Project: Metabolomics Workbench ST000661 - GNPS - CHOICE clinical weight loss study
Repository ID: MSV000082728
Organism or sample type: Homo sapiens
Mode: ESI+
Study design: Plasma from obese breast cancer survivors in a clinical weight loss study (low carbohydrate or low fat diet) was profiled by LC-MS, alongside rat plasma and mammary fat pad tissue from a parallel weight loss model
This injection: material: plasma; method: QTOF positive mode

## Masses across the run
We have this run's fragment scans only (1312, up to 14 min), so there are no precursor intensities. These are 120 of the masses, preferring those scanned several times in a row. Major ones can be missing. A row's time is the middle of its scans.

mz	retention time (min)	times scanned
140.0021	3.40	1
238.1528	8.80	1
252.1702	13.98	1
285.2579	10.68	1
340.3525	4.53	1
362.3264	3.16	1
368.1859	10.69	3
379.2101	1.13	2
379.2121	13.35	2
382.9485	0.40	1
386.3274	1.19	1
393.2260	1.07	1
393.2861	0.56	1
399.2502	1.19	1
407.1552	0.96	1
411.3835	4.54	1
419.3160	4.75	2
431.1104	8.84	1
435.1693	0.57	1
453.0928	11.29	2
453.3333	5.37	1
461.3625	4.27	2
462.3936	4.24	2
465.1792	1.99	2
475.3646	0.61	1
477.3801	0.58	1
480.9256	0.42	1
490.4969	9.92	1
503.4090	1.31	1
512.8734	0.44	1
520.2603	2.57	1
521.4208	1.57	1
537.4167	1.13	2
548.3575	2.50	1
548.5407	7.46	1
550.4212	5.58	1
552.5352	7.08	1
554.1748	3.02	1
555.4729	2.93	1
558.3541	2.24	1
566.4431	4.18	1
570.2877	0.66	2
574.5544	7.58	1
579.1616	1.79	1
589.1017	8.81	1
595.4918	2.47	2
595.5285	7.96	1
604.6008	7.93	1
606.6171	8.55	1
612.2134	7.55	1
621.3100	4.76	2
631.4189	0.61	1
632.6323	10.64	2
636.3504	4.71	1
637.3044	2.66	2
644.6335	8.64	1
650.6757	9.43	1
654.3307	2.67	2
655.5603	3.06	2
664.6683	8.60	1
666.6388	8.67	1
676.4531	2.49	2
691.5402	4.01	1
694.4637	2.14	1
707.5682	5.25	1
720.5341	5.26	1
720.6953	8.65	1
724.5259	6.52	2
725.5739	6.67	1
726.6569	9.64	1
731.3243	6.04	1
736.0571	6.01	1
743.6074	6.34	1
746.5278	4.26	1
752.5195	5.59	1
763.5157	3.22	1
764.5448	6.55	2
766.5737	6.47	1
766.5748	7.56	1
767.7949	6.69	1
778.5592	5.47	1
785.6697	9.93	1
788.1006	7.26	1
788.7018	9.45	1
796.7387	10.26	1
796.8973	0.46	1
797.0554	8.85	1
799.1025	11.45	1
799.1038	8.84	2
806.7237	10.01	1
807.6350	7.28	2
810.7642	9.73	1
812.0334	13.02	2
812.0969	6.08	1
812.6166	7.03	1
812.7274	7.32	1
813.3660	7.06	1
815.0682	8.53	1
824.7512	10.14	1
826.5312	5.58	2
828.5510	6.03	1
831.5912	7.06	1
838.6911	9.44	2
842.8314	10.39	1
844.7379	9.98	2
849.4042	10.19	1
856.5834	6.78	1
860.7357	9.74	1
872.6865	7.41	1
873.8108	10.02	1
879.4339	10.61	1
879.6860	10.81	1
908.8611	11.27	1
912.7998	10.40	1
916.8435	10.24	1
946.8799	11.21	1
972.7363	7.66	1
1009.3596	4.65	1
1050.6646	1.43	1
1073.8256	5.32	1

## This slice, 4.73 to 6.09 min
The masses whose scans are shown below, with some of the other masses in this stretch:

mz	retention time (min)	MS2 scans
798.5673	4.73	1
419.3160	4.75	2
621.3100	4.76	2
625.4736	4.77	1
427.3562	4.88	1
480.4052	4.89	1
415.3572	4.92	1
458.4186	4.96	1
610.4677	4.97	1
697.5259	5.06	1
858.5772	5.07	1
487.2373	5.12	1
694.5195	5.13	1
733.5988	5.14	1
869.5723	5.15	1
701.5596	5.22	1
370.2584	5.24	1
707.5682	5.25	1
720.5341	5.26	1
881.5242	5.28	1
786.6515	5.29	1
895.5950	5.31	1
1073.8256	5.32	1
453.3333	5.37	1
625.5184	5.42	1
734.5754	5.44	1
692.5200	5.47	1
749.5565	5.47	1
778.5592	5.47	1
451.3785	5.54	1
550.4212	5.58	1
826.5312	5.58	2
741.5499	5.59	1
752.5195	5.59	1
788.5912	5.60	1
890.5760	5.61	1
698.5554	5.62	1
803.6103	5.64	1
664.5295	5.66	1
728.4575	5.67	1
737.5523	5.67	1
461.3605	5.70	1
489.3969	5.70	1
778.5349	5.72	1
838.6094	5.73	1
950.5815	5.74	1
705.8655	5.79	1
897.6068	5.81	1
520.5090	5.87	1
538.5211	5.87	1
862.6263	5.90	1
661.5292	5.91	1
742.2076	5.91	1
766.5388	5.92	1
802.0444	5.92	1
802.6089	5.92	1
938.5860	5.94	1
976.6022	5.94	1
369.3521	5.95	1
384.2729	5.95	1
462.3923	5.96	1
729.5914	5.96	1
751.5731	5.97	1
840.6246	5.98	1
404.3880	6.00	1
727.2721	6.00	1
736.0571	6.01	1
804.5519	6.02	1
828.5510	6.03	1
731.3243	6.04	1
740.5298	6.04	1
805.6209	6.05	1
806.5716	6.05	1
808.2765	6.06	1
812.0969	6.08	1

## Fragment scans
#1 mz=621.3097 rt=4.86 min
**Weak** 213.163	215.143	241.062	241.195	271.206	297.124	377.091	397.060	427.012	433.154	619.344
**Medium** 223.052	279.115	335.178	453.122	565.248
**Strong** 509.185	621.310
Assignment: C33H51O7P2+; most likely C33H50O7P2 as [M+H]+. No structure assigned.
Peak assignments:
- m/z 215.143 C15H19O+
- m/z 223.052 C11H12O3P+
- m/z 271.206 C19H27O+
- m/z 279.115 C15H20O3P+
- m/z 335.178 C19H28O3P+
- m/z 397.060 C17H19O7P2+
- m/z 433.154 C19H31O7P2+
- m/z 453.122 C21H27O7P2+
- m/z 509.185 C25H35O7P2+
- m/z 565.248 C29H43O7P2+ (loss of C4H8)
- m/z 621.310 C33H51O7P2+ (precursor)

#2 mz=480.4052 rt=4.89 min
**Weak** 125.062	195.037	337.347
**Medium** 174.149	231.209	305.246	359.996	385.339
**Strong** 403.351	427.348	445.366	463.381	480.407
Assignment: Best ion formula, uncertain: C29H54NO4+. This ion alone may not settle the call.

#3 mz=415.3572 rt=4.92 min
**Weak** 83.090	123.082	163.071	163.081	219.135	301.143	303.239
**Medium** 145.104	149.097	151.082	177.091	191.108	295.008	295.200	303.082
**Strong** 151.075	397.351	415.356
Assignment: Best ion formula, uncertain: C28H47O2+.

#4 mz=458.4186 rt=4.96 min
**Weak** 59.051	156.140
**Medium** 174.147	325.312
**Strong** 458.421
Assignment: Best ion formula, uncertain: C27H56NO4+. This scan alone may not settle the call.
Peak assignments:
- m/z 325.312 C21H41O2+
- m/z 458.421 C27H56NO4+ (precursor)

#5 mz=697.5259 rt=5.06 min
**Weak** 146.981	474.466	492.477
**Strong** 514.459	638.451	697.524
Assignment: Lipid SM 32:1;O2 (C37H75N2O6P, [M+Na]+); chains and positions are not fixed.
Peak assignments:
- m/z 514.459 C32H61NNaO2+
- m/z 638.451 C34H66NNaO6P+ (loss of C3H9N)
- m/z 697.524 C37H75N2NaO6P+ (precursor)

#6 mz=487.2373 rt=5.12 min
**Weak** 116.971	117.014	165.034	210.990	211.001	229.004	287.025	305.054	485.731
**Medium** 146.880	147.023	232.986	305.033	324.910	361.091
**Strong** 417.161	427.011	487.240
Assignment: C24H41O6P2+; most likely C24H40O6P2 as [M+H]+. No structure assigned. This scan alone may not settle the call.
Structure candidates for C24H40O6P2 [M+H]+, most likely first:
- CC(C)(C)COP1OCC2(CO1)COP(Oc1ccc(C(C)(C)C)cc1C(C)(C)C)OC2 (in silico): 0.15
- none of these: 0.85
Peak assignments:
- m/z 417.161 C19H31O6P2+ (loss of C5H10)
- m/z 487.240 C24H41O6P2+ (precursor)

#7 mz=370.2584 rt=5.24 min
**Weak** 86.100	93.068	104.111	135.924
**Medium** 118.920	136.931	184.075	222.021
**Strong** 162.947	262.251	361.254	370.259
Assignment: Best ion formula, uncertain: C20H36NO5+. The call may need more than this one scan.

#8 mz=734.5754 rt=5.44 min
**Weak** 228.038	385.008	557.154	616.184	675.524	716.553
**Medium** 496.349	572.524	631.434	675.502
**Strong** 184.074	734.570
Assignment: Neutral losses: C3H9N to 675.502, C6H10O5 to 572.524.

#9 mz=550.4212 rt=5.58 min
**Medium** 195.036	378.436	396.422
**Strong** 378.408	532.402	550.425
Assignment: Best ion formula, uncertain: C29H61NO6P+. This scan alone may not settle the call.

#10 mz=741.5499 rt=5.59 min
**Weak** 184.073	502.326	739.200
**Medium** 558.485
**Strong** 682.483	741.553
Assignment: The ion is C39H79N2NaO7P+.

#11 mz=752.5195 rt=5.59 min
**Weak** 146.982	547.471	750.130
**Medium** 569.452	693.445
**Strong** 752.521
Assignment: C40H76NNaO8P+; most likely C40H76NO8P as [M+Na]+. No structure assigned. Likely class: Glycerophospholipids.
Peak assignments:
- m/z 146.982 C2H5NaO4P+
- m/z 693.445 C37H67NaO8P+ (loss of C3H9N)
- m/z 752.521 C40H76NNaO8P+ (precursor)

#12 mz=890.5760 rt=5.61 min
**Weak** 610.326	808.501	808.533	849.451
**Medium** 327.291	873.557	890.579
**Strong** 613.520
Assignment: Fragments are those of a phosphatidylinositol. Mass fits PI 37:4, C46H81O13P, as [M+NH4]+.
Peak assignments:
- m/z 327.291 C20H39O3+
- m/z 613.520 C40H69O4+
- m/z 890.579 C46H85NO13P+ (precursor)

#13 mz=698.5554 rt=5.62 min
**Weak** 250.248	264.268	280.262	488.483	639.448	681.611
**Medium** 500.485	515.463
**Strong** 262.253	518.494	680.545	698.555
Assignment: A weak lead: HexCer 34:2;O2, C40H75NO8, [M+H]+.
Peak assignments:
- m/z 262.253 C18H32N+
- m/z 500.485 C34H62NO+
- m/z 518.494 C34H64NO2+
- m/z 680.545 C40H74NO7+ (loss of H2O)
- m/z 698.555 C40H76NO8+ (precursor)

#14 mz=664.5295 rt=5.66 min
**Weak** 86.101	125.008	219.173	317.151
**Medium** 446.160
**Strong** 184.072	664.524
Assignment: Lipid: PC O-28:0 (C36H74NO7P, [M+H]+).
Peak assignments:
- m/z 317.151 C15H26O5P+
- m/z 664.524 C36H75NO7P+ (precursor)

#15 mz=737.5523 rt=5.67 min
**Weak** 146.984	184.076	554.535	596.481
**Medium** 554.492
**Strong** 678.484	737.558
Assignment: C40H79N2NaO6P+; most likely C40H79N2O6P as [M+Na]+. No structure assigned.
Peak assignments:
- m/z 184.076 C12H10NO+
- m/z 678.484 C37H70NNaO6P+ (loss of C3H9N)
- m/z 737.558 C40H79N2NaO6P+ (precursor)

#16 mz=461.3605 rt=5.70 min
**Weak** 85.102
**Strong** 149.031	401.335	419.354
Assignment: The ion is C29H49O4+. This scan alone may not settle the call. Much of the strong signal is not assigned to this ion.

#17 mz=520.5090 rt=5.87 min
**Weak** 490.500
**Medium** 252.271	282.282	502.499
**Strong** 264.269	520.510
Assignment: The ion is C34H66NO2+. Likely class: Sphingolipids.
Peak assignments:
- m/z 264.269 C18H34N+
- m/z 502.499 C34H64NO+ (loss of H2O)
- m/z 520.510 C34H66NO2+ (precursor)

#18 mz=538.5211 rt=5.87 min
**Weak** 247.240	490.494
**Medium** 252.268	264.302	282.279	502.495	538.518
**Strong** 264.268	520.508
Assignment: ceramide; Cer 18:1;O2/16:0; C34H67NO3; [M+H]+.
Peak assignments:
- m/z 252.268 C17H34N+
- m/z 264.268 C18H34N+
- m/z 282.279 C18H36NO+
- m/z 520.508 C34H66NO2+ (loss of H2O)
- m/z 538.518 C34H68NO3+ (precursor)

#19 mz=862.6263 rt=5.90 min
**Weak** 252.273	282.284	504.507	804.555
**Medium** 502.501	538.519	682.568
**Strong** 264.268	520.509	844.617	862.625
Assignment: C46H87NO13, seen as [M+H]+: Hex2Cer 18:1;O2/16:0. Double-bond positions are not determined.
Peak assignments:
- m/z 264.268 C18H34N+
- m/z 502.501 C34H64NO+
- m/z 520.509 C34H66NO2+
- m/z 538.519 C34H68NO3+
- m/z 844.617 C46H86NO12+ (loss of H2O)
- m/z 862.625 C46H88NO13+ (precursor)

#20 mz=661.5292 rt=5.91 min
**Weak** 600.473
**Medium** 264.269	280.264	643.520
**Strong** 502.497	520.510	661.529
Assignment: Probably PE-Cer 34:1;O2, C36H73N2O6P, as [M+H]+.
Peak assignments:
- m/z 264.269 C18H34N+
- m/z 280.264 C18H34NO+
- m/z 502.497 C34H64NO+
- m/z 520.510 C34H66NO2+
- m/z 643.520 C36H72N2O5P+ (loss of H2O)
- m/z 661.529 C36H74N2O6P+ (precursor)

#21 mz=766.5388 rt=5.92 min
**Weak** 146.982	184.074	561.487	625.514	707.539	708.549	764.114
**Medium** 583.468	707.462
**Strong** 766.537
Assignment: C41H78NNaO8P+; most likely C41H78NO8P as [M+Na]+. No structure assigned. Likely class: Glycerophospholipids.
Peak assignments:
- m/z 146.982 C2H5NaO4P+
- m/z 707.462 C38H69NaO8P+ (loss of C3H9N)
- m/z 766.537 C41H78NNaO8P+ (precursor)

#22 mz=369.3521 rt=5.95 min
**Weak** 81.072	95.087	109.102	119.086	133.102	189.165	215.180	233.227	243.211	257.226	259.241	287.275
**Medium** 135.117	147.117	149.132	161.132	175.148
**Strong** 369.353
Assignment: The ion is C27H45+. Likely class: Steroids and steroid derivatives.
Peak assignments:
- m/z 109.102 C8H13+
- m/z 119.086 C9H11+
- m/z 133.102 C10H13+
- m/z 135.117 C10H15+
- m/z 147.117 C11H15+
- m/z 149.132 C11H17+
- m/z 161.132 C12H17+
- m/z 175.148 C13H19+
- m/z 189.165 C14H21+
- m/z 215.180 C16H23+
- m/z 233.227 C17H29+
- m/z 243.211 C18H27+
- m/z 257.226 C19H29+
- m/z 259.241 C19H31+
- m/z 287.275 C21H35+ (loss of C6H10)
- m/z 369.353 C27H45+ (precursor)

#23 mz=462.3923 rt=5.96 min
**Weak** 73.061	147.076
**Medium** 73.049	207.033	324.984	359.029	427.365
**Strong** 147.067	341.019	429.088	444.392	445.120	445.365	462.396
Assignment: Likely siloxane background ion.

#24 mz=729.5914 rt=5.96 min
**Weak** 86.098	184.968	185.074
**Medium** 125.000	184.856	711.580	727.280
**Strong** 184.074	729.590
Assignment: [M+H]+ of SM 36:2;O2, C41H81N2O6P (rule-based lipid annotation).
Peak assignments:
- m/z 125.000 C2H6O4P+
- m/z 184.074 C5H15NO4P+
- m/z 711.580 C41H80N2O5P+ (loss of H2O)
- m/z 729.590 C41H82N2O6P+ (precursor)

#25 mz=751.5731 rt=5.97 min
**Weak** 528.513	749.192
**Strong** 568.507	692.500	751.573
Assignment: Appears at about the same time as scan 24, and the two masses fit one molecule, C41H81N2O6P, as [M+H]+ there and [M+Na]+ here. Lipid SM 36:2;O2 (C41H81N2O6P, [M+Na]+); chains and positions are not fixed.
Peak assignments:
- m/z 692.500 C38H72NNaO6P+ (loss of C3H9N)
- m/z 751.573 C41H81N2NaO6P+ (precursor)

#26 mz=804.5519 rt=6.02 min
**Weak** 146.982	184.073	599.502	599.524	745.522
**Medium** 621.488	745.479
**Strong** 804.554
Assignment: C44H80NNaO8P+; most likely C44H80NO8P as [M+Na]+. No structure assigned. Likely class: Glycerophospholipids.
Peak assignments:
- m/z 146.982 C2H5NaO4P+
- m/z 745.479 C41H71NaO8P+ (loss of C3H9N)
- m/z 804.554 C44H80NNaO8P+ (precursor)

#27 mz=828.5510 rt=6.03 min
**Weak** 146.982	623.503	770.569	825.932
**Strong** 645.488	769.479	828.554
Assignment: C46H80NNaO8P+; most likely C46H80NO8P as [M+Na]+. No structure assigned. Likely class: Glycerophospholipids.
Peak assignments:
- m/z 146.982 C2H5NaO4P+
- m/z 769.479 C43H71NaO8P+ (loss of C3H9N)
- m/z 828.554 C46H80NNaO8P+ (precursor)

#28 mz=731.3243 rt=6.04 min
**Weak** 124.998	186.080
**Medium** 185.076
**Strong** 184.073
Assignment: Formula candidates: C33H51N2O16+, score 0.14.

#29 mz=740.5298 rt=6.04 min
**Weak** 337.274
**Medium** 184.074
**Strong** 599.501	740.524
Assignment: Formula candidates: C41H74NO10+, score 0.61. If right, neutral C41H73NO10, [M+H]+.

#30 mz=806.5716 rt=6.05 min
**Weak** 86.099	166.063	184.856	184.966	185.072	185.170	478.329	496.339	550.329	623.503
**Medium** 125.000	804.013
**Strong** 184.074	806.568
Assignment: Elutes with scan 27, and the two masses fit one molecule, C46H80NO8P, as [M+Na]+ there and [M+H]+ here. [M+H]+ of PC 38:6, C46H80NO8P (rule-based lipid annotation).
Peak assignments:
- m/z 125.000 C2H6O4P+
- m/z 184.074 C5H15NO4P+
- m/z 496.339 C24H51NO7P+
- m/z 806.568 C46H81NO8P+ (precursor)

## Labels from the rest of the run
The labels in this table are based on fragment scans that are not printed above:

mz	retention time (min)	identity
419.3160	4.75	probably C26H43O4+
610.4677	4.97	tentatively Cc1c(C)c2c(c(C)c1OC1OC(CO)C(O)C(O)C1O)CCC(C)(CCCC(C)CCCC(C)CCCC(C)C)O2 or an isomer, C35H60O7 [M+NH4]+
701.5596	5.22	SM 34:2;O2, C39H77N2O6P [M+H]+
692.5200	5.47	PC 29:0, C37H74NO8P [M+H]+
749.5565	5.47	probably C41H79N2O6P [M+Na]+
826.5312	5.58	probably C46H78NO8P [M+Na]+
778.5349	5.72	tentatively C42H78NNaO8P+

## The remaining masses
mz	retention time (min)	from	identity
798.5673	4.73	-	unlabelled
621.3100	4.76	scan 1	probably C33H50O7P2 [M+H]+
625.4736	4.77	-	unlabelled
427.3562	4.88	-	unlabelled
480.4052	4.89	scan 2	tentatively C29H54NO4+
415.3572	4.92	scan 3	tentatively C28H47O2+
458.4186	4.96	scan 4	tentatively C27H56NO4+
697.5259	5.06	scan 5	SM 32:1;O2, C37H75N2O6P [M+Na]+
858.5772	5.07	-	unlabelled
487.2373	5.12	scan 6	probably C24H40O6P2 [M+H]+
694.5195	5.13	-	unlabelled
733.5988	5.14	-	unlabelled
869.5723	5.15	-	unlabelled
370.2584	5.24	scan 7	tentatively C20H36NO5+
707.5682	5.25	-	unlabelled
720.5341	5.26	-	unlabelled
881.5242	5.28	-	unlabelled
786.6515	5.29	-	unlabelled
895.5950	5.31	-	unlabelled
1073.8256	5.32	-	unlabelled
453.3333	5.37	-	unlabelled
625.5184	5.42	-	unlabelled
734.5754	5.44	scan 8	unlabelled
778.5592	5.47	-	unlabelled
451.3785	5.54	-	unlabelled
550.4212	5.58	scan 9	tentatively C29H61NO6P+
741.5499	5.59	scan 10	probably C39H79N2NaO7P+
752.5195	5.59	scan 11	probably C40H76NO8P [M+Na]+
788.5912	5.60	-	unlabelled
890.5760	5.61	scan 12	PI 37:4, C46H81O13P [M+NH4]+
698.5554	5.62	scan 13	tentatively HexCer 34:2;O2, C40H75NO8 [M+H]+
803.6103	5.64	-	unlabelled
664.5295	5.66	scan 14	PC O-28:0, C36H74NO7P [M+H]+
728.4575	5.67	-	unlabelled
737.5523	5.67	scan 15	probably C40H79N2O6P [M+Na]+
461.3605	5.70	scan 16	probably C29H49O4+ (the spectrum may be mixed)
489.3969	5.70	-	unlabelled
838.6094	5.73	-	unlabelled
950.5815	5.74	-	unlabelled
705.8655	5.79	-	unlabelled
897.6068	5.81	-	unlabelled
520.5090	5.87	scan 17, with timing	probably [M+H-H2O]+ of the molecule that gives 538.5211 (Cer 18:1;O2/16:0)
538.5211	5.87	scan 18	Cer 18:1;O2/16:0, C34H67NO3 [M+H]+
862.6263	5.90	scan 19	putatively Hex2Cer 18:1;O2/16:0, C46H87NO13 [M+H]+
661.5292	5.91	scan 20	likely PE-Cer 34:1;O2, C36H73N2O6P [M+H]+
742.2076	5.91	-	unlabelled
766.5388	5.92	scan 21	probably C41H78NO8P [M+Na]+
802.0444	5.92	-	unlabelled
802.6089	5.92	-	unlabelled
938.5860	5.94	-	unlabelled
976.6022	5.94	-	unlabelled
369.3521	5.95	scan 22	C27H45+
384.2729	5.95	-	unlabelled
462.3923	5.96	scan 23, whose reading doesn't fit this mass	unlabelled
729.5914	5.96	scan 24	SM 36:2;O2, C41H81N2O6P [M+H]+
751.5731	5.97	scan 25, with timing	probably [M+Na]+ of the molecule that gives 729.5914 (SM 36:2;O2)
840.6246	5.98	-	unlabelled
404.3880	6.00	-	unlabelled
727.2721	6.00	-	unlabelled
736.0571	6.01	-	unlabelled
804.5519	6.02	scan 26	probably C44H80NO8P [M+Na]+
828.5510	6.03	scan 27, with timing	probably [M+Na]+ of the molecule that gives 806.5716 (PC 38:6)
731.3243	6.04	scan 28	unlabelled
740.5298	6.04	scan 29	unlabelled
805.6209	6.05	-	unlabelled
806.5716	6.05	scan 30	PC 38:6, C46H80NO8P [M+H]+
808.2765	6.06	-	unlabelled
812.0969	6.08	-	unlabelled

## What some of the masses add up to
- At 5.87 min, 2 masses probably come from one molecule, Cer 18:1;O2/16:0 (C34H67NO3): 538.5211 [M+H]+ and 520.5090 [M+H-H2O]+.
- At 5.96 min, 2 masses probably come from one molecule, SM 36:2;O2 (C41H81N2O6P): 729.5914 [M+H]+ and 751.5731 [M+Na]+.
- At 6.05 min, 2 masses probably come from one molecule, PC 38:6 (C46H80NO8P): 806.5716 [M+H]+ and 828.5510 [M+Na]+.